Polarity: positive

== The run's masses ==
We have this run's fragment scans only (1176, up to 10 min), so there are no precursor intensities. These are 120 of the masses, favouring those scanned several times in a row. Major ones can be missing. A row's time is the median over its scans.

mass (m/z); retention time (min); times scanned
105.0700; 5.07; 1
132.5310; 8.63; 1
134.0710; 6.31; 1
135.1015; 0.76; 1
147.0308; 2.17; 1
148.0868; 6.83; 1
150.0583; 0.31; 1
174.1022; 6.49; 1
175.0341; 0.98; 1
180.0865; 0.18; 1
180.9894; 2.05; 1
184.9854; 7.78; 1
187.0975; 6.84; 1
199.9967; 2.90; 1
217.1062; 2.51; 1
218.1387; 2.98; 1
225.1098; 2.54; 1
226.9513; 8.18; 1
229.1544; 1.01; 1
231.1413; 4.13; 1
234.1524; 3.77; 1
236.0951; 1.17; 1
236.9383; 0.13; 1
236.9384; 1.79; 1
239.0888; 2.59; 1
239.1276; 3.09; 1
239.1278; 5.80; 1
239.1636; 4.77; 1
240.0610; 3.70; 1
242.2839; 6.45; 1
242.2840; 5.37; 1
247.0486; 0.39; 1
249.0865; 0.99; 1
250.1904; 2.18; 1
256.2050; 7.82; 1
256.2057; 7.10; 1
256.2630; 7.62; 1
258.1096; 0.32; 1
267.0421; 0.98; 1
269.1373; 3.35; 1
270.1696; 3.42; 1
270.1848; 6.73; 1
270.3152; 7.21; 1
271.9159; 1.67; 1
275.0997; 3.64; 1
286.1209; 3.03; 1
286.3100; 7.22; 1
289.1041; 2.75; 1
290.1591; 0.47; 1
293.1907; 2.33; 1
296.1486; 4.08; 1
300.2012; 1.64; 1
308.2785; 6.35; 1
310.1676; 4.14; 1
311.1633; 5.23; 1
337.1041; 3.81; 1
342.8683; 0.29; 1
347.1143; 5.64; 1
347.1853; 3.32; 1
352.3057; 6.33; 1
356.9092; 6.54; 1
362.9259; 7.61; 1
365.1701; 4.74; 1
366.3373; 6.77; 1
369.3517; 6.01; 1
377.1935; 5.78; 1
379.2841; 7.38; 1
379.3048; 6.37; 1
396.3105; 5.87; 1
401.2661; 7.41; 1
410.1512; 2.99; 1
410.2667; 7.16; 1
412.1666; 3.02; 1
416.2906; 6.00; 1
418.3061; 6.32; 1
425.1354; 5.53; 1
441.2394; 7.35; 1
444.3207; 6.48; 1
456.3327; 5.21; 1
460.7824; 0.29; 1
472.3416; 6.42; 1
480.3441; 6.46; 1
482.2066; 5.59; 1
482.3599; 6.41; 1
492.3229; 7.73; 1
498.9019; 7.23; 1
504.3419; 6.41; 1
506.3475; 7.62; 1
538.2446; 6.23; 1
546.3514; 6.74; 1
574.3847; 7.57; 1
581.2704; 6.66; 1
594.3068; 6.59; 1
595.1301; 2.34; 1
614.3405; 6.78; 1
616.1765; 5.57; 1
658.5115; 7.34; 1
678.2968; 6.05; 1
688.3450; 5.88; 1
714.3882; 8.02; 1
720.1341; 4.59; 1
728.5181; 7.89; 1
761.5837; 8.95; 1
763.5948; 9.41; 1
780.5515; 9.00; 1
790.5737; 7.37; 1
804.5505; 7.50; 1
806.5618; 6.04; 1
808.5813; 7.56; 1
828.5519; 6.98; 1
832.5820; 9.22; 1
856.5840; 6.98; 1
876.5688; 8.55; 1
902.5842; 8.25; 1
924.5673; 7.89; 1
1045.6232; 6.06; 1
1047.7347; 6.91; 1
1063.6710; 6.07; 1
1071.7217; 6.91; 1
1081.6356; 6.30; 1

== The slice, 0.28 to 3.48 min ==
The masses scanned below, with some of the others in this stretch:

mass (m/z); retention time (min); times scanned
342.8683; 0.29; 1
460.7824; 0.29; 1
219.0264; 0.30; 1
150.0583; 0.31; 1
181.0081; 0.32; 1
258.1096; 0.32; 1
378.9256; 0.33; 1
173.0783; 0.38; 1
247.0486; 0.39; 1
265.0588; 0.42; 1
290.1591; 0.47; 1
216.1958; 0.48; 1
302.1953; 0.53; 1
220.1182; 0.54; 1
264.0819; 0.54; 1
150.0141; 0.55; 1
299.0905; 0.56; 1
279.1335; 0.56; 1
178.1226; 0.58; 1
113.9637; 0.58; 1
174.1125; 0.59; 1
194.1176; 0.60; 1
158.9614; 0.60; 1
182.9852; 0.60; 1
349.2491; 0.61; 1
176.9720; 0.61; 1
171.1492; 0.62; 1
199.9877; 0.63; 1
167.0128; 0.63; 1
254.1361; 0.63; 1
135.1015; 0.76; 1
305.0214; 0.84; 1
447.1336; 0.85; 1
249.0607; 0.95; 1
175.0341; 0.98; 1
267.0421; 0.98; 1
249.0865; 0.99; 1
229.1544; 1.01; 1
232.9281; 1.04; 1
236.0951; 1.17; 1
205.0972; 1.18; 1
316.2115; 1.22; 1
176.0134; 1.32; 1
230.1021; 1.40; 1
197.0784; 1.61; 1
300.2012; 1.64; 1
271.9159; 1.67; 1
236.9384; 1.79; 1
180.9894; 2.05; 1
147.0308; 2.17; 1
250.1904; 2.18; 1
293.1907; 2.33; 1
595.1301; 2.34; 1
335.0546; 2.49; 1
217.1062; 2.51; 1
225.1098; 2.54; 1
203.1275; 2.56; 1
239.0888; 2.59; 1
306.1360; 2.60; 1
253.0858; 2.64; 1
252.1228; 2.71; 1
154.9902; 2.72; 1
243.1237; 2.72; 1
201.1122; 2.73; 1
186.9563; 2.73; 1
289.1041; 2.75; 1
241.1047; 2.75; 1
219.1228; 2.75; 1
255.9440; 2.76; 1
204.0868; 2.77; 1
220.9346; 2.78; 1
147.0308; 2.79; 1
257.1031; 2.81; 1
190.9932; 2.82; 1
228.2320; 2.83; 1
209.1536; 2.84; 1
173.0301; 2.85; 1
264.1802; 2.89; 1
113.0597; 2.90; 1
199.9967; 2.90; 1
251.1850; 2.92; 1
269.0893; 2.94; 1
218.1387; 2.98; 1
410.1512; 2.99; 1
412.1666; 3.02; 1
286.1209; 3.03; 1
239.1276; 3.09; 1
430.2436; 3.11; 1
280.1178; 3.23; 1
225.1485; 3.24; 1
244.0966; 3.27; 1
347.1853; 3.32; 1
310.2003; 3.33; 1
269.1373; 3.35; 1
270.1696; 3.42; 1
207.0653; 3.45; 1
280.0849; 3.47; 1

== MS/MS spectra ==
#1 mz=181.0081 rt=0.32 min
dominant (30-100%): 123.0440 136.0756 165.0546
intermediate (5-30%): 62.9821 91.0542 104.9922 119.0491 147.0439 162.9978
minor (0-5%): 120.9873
No formula scored well. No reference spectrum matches.

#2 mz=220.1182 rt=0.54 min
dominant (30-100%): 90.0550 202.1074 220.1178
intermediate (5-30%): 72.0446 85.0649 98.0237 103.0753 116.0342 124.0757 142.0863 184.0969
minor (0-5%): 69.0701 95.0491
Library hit: pantothenic acid; C9H17NO5; [M+H]+; CC(C)(CO)C(O)C(=O)NCCC(=O)O.
Assigned peaks: 69.0701 = C5H9+; 72.0446 = C3H6NO+; 85.0649 = C5H9O+; 90.0550 = C3H8NO2+; 95.0491 = C6H7O+; 98.0237 = C4H4NO2+; 103.0753 = C5H11O2+ (*C(O)C(C)(C)CO); 116.0342 = C4H6NO3+ (*C(=O)NCCC(=O)O); 124.0757 = C7H10NO+; 142.0863 = C7H12NO2+ (C2H6O3 lost); 184.0969 = C9H14NO3+ (2 H2O lost); 202.1074 = C9H16NO4+ (H2O lost); 220.1178 = C9H18NO5+ precursor

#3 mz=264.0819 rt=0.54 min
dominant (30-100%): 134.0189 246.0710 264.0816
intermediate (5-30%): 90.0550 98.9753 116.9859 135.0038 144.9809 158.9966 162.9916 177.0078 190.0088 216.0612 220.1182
Appears at about the same time as scan 2, and together they fit one molecule, C9H17NO5, as [M+H]+ there and [M+2Na-H]+ here. Without that clue: Losses from the precursor: H2O to 246.0710. Low-mass fragments fit 90.0550 C3H8NO2+. No formula scored well. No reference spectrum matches.

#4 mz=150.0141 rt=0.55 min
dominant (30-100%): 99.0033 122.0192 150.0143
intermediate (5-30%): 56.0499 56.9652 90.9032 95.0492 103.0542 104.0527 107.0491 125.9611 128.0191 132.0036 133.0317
Losses from the precursor: H2O to 132.0036, CO to 122.0192. No formula scored well. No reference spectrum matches.

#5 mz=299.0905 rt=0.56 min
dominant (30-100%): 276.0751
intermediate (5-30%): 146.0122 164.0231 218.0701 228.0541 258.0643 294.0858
Reads as metal adduct ion. Estimated probability 0.68.

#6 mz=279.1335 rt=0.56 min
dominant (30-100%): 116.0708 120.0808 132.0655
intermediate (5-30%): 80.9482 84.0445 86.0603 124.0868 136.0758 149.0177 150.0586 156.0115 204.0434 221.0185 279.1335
Tentatively NC(Cc1ccccc1)C(=O)N1CC(O)CC1C(=O)O or a related isomer (C14H18N2O4, [M+H]+). Estimated probability 0.60.
Assigned peaks: 84.0445 = C4H6NO+; 86.0603 = C4H8NO+; 116.0708 = C5H10NO2+; 120.0808 = C8H10N+; 132.0655 = C5H10NO3+; 136.0758 = C8H10NO+; 279.1335 = C14H19N2O4+ precursor

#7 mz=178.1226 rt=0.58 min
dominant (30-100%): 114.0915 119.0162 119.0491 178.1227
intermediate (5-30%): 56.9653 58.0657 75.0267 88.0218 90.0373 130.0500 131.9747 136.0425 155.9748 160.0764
Best ion formula, uncertain: C11H16NO+. Much of the strong signal is not assigned to this ion.

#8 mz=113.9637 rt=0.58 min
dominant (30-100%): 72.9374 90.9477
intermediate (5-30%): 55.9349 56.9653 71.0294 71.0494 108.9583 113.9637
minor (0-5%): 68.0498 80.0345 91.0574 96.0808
Reads as iron adduct ion (FeC2H4NO+). Estimated probability 0.97.

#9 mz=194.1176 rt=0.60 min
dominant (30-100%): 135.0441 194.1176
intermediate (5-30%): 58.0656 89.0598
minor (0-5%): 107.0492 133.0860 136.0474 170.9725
Tentatively (4-carboxyphenyl)methyl-trimethylazanium, C[N+](C)(C)Cc1ccc(C(=O)O)cc1 (C11H16NO2, [M]+). Estimated probability 0.57.
Assigned peaks: 58.0656 = C3H8N+; 107.0492 = C7H7O+ (C4H9NO lost); 135.0441 = C8H7O2+ (C3H9N lost); 194.1176 = C11H16NO2+ precursor
Ranked candidates for C11H16NO2 [M]+: (4-carboxyphenyl)methyl-trimethylazanium, C[N+](C)(C)Cc1ccc(C(=O)O)cc1 (0.57); (3-carboxyphenyl)methyl-trimethylazanium, C[N+](C)(C)Cc1cccc(C(=O)O)c1 (0.06); none of these (0.37)

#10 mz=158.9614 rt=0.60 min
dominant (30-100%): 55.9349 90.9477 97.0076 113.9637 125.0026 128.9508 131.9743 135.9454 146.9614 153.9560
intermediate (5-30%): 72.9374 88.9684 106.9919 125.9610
Reads as salt cluster ion. Estimated probability 0.80.

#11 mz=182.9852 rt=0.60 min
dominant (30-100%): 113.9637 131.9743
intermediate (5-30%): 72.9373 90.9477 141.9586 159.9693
Reads as inorganic or metal-containing ion. Estimated probability 0.80.

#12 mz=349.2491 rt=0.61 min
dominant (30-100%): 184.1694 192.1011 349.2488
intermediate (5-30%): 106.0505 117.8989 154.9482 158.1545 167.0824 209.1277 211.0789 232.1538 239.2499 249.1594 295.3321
Ion C20H33N2O3+, likely [M+H]+ of C20H32N2O3; structure open. Estimated probability 0.83.
Assigned peaks: 106.0505 = C3H8NO3+; 158.1545 = C9H20NO+; 167.0824 = C8H11N2O2+; 184.1694 = C11H22NO+; 192.1011 = C11H14NO2+; 209.1277 = C11H17N2O2+; 249.1594 = C14H21N2O2+; 349.2488 = C20H33N2O3+ precursor
Ranked candidates for C20H32N2O3 [M+H]+: CC1(C)CC(O)CC(C)(C)N1CCNC(Cc1ccccc1)C(=O)O (in silico) (0.22); none of these (0.78)

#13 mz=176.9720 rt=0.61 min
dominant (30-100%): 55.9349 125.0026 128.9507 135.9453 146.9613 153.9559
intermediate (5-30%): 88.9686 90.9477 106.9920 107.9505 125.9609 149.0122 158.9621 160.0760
Reads as inorganic or metal-containing ion. Estimated probability 0.80.

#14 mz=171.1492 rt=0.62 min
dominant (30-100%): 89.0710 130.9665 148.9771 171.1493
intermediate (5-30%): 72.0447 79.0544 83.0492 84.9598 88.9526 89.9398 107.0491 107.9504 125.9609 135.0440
Best ion formula, uncertain: C9H19N2O+. Much of the strong signal is not assigned to this ion.

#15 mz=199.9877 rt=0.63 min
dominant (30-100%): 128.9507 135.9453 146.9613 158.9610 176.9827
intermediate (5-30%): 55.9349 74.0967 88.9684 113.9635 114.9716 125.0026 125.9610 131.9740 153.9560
Reads as inorganic or metal-containing ion. Estimated probability 0.80.

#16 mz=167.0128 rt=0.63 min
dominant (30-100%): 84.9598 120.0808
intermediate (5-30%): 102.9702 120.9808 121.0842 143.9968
Reads as calcium adduct ion (CaC5H7N2O2+). Estimated probability 0.86.

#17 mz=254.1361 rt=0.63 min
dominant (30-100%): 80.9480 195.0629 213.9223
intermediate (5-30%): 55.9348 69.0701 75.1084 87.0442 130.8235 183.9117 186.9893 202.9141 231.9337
Best ion formula, uncertain: C11H21NNaO4+.

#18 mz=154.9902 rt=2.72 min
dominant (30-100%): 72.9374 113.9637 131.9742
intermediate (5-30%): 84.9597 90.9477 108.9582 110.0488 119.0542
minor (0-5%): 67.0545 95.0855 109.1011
Reads as inorganic or metal-containing ion. Estimated probability 0.80.

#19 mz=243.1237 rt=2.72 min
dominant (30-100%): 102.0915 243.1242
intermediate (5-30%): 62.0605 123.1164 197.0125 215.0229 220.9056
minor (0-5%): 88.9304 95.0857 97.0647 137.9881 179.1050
Low-mass fragments fit 123.1164 C9H15+, 102.0915 C5H12NO+, 97.0647 C6H9O+, 95.0857 C7H11+, 62.0605 C2H8NO+. No formula scored well. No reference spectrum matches.

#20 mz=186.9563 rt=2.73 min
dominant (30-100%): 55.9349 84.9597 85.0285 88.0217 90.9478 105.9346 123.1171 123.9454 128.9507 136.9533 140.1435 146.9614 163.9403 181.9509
Reads as inorganic or metal-containing ion. Estimated probability 0.80.

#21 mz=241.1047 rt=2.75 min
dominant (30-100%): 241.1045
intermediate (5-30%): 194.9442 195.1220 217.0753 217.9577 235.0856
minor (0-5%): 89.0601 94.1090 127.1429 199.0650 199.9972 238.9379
Ion formula C10H18NaO5+; adduct and structure open. This ion alone may not settle the call.

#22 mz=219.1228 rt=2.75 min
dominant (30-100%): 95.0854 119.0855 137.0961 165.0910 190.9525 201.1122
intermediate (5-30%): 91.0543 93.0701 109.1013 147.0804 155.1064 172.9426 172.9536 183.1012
Tentatively 4-hydroxydecanedioic acid, O=C(O)CCCCCC(O)CCC(=O)O or a related isomer (C10H18O5, [M+H]+). Estimated probability 0.68.
Assigned peaks: 91.0543 = C7H7+; 93.0701 = C7H9+; 95.0854 = C7H11+; 109.1013 = C8H13+; 119.0855 = C9H11+; 137.0961 = C9H13O+; 147.0804 = C10H11O+; 155.1064 = C9H15O2+ (CH2O2 + H2O lost); 165.0910 = C10H13O2+ (3 H2O lost); 183.1012 = C10H15O3+ (2 H2O lost); 201.1122 = C10H17O4+ (H2O lost)

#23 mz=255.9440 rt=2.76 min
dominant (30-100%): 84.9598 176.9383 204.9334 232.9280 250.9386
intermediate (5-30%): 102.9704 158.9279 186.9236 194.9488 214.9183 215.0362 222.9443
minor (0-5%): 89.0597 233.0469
Reads as inorganic or metal-containing ion. Estimated probability 0.80.

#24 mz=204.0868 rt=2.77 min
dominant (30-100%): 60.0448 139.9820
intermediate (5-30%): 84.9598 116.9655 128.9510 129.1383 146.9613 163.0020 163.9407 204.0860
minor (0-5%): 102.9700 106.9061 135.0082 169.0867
Best ion formula, uncertain: C8H14NO5+. This scan alone may not settle the call. Estimated probability 0.78.
Assigned peaks: 60.0448 = C2H6NO+; 204.0860 = C8H14NO5+ precursor

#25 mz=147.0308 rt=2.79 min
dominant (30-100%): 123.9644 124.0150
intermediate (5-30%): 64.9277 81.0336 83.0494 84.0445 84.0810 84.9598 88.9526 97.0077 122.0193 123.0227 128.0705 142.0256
Low-mass fragments fit 84.0445 C4H6NO+, 83.0494 C5H7O+, 81.0336 C5H5O+. No formula scored well. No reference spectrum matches.

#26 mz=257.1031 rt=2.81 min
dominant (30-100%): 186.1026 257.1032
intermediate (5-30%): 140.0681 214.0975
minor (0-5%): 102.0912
[M+H]+ of C13H12N4O2, probably Lumiflavin, Cc1cc2nc3c(O)nc(=O)nc-3n(C)c2cc1C. Estimated probability 0.81.
Assigned peaks: 186.1026 = C11H12N3+ (C2HNO2 lost); 214.0975 = C12H12N3O+ (HNCO lost); 257.1032 = C13H13N4O2+ precursor
Ranked candidates for C13H12N4O2 [M+H]+: Lumiflavin, Cc1cc2nc3c(O)nc(=O)nc-3n(C)c2cc1C (0.81); none of these (0.19)

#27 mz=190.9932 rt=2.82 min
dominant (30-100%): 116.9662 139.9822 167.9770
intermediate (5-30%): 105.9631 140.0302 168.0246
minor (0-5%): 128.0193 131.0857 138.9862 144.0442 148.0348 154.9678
Reads as inorganic or metal-containing ion. Estimated probability 0.80.

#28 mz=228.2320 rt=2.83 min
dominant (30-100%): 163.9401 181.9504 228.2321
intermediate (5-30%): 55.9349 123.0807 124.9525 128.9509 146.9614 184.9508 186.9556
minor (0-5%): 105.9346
Reads as inorganic or metal-containing ion. Estimated probability 0.80.

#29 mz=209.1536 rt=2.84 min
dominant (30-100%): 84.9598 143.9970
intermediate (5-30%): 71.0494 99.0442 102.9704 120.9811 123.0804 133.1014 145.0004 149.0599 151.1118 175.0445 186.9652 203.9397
Best ion formula, uncertain: C13H21O2+. Much of the strong signal is not assigned to this ion.

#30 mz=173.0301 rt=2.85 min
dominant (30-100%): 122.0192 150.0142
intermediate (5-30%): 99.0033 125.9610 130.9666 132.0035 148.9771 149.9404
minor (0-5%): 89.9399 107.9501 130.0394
Reads as inorganic or metal-containing ion. This scan alone may not settle the call. Estimated probability 0.78.

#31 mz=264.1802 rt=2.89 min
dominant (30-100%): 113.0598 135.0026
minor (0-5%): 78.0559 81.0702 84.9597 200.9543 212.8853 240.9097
Ion C12H26NO5+, likely [M+NH4]+ of C12H22O5; structure open. Estimated probability 0.85.
Assigned peaks: 113.0598 = C6H9O2+
Ranked candidates for C12H22O5 [M+NH4]+: 2-[2-(2-ethoxyethoxy)ethoxy]ethyl 2-methylprop-2-enoate, C=C(C)C(=O)OCCOCCOCCOCC (0.27); none of these (0.73)

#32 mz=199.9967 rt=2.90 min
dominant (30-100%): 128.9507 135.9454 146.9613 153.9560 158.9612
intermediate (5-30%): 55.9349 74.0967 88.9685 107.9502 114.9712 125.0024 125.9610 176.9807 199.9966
Reads as inorganic or metal-containing ion. Estimated probability 0.80.

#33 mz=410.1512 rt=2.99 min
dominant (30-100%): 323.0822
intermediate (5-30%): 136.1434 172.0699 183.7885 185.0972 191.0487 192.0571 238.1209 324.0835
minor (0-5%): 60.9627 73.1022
Ranked ion formulas (unconfirmed): C24H25ClNO3+, score 0.15. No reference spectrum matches.

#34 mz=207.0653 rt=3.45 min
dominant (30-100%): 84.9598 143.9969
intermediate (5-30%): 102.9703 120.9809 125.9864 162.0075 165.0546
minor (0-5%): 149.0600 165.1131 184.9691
Reads as calcium adduct ion (CaC5H15N2O4+). Estimated probability 0.91.

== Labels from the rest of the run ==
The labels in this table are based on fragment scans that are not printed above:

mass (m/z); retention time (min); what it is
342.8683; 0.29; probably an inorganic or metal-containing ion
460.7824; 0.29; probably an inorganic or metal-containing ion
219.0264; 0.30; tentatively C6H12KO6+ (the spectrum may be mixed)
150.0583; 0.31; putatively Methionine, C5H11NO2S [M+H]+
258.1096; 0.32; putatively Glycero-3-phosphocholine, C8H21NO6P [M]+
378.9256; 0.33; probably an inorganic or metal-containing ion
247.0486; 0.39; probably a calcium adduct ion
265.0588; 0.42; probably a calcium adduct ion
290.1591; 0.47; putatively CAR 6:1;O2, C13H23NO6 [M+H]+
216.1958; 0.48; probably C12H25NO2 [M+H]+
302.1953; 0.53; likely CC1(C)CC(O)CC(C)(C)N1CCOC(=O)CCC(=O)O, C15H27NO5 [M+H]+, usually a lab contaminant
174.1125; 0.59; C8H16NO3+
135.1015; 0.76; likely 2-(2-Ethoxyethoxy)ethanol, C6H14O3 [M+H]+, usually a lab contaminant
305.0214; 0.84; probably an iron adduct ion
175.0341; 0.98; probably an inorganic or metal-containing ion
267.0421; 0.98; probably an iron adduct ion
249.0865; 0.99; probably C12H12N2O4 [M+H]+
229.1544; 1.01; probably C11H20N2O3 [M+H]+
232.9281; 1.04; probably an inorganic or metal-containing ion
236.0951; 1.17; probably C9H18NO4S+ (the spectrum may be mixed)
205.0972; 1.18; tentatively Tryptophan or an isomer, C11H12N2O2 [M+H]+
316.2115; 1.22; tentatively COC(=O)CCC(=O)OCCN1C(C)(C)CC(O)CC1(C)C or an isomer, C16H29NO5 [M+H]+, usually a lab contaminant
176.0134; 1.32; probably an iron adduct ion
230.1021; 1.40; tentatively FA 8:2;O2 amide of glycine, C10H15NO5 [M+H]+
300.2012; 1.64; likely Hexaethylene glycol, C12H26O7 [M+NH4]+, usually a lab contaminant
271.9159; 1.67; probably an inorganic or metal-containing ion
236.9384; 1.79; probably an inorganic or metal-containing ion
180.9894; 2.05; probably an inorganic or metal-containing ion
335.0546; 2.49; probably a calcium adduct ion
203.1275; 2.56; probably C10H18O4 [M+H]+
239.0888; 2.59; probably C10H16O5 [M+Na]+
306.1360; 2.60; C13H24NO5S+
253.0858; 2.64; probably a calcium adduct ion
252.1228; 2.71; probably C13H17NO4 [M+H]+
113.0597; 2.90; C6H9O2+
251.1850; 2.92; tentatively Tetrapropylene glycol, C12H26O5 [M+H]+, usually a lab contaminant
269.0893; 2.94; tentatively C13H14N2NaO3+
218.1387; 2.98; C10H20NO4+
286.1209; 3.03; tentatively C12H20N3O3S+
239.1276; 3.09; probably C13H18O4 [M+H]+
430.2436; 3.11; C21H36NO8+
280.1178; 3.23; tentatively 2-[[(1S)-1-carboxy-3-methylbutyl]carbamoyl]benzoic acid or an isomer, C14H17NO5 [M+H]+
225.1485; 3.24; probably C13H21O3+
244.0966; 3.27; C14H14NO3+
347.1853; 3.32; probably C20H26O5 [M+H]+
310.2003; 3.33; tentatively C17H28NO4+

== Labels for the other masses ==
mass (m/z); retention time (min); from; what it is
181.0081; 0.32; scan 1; unknown
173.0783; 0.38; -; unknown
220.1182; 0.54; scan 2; putatively pantothenic acid, C9H17NO5 [M+H]+
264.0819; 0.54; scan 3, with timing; probably [M+2Na-H]+ of the molecule that gives 220.1182 (putatively pantothenic acid)
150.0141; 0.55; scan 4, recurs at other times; unknown (perhaps background, or a peak's tail)
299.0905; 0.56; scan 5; probably a metal adduct ion
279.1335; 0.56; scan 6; tentatively NC(Cc1ccccc1)C(=O)N1CC(O)CC1C(=O)O or an isomer, C14H18N2O4 [M+H]+
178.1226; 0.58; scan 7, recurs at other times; tentatively C11H16NO+ (the spectrum may be mixed) (perhaps background, or a peak's tail)
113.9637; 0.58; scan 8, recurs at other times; probably an iron adduct ion (perhaps background, or a peak's tail)
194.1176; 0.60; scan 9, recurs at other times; tentatively (4-carboxyphenyl)methyl-trimethylazanium, C11H16NO2 [M]+, usually a lab contaminant (perhaps background, or a peak's tail)
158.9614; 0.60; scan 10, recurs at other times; probably a salt cluster ion (perhaps background, or a peak's tail)
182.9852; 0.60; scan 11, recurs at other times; probably an inorganic or metal-containing ion (perhaps background, or a peak's tail)
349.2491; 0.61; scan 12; probably C20H32N2O3 [M+H]+
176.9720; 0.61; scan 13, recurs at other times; probably an inorganic or metal-containing ion (perhaps background, or a peak's tail)
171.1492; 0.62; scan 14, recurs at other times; tentatively C9H19N2O+ (the spectrum may be mixed) (perhaps background, or a peak's tail)
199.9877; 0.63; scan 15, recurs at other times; probably an inorganic or metal-containing ion (perhaps background, or a peak's tail)
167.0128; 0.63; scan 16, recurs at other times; probably a calcium adduct ion (perhaps background, or a peak's tail)
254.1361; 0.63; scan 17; tentatively C11H21NNaO4+
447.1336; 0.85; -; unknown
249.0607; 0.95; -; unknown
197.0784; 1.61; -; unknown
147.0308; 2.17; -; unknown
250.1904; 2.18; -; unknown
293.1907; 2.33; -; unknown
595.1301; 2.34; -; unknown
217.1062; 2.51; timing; probably [M+H]+ of the molecule that gives 239.0888 (C10H16O5)
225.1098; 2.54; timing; probably [M+Na]+ of the molecule that gives 203.1275 (C10H18O4)
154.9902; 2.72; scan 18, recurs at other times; probably an inorganic or metal-containing ion (perhaps background, or a peak's tail)
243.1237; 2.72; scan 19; unknown
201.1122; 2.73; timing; probably [M+H-H2O]+ of the molecule that gives 219.1228 (tentatively 4-hydroxydecanedioic acid or an isomer)
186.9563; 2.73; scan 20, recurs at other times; probably an inorganic or metal-containing ion (perhaps background, or a peak's tail)
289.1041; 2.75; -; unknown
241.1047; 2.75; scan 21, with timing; probably [M+Na]+ of the molecule that gives 219.1228 (tentatively 4-hydroxydecanedioic acid or an isomer)
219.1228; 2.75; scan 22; tentatively 4-hydroxydecanedioic acid or an isomer, C10H18O5 [M+H]+
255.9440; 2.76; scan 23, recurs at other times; probably an inorganic or metal-containing ion (perhaps background, or a peak's tail)
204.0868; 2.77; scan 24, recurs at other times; tentatively C8H14NO5+ (perhaps background, or a peak's tail)
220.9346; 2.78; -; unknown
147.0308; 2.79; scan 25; unknown
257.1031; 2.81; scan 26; likely Lumiflavin, C13H12N4O2 [M+H]+
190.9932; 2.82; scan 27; probably an inorganic or metal-containing ion
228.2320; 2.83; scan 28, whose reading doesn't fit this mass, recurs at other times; unknown (perhaps background, or a peak's tail)
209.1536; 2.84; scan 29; tentatively C13H21O2+ (the spectrum may be mixed)
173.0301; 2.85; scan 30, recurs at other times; probably an inorganic or metal-containing ion (perhaps background, or a peak's tail)
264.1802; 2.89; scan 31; probably C12H22O5 [M+NH4]+
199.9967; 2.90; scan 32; probably an inorganic or metal-containing ion
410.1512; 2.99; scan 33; unknown
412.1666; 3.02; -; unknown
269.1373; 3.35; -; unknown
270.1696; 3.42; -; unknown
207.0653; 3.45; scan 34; probably a calcium adduct ion
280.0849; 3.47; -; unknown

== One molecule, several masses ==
- At 0.54 min, 2 masses probably come from one molecule, putatively pantothenic acid (C9H17NO5): 220.1182 [M+H]+ and 264.0819 [M+2Na-H]+.
- At 2.56 min, 2 masses probably come from one molecule, C10H18O4: 203.1275 [M+H]+ and 225.1098 [M+Na]+.
- At 2.59 min, 2 masses probably come from one molecule, C10H16O5: 239.0888 [M+Na]+ and 217.1062 [M+H]+.
- At 2.75 min, 3 masses probably come from one molecule, tentatively 4-hydroxydecanedioic acid or an isomer (C10H18O5): 219.1228 [M+H]+, 241.1047 [M+Na]+ and 201.1122 [M+H-H2O]+.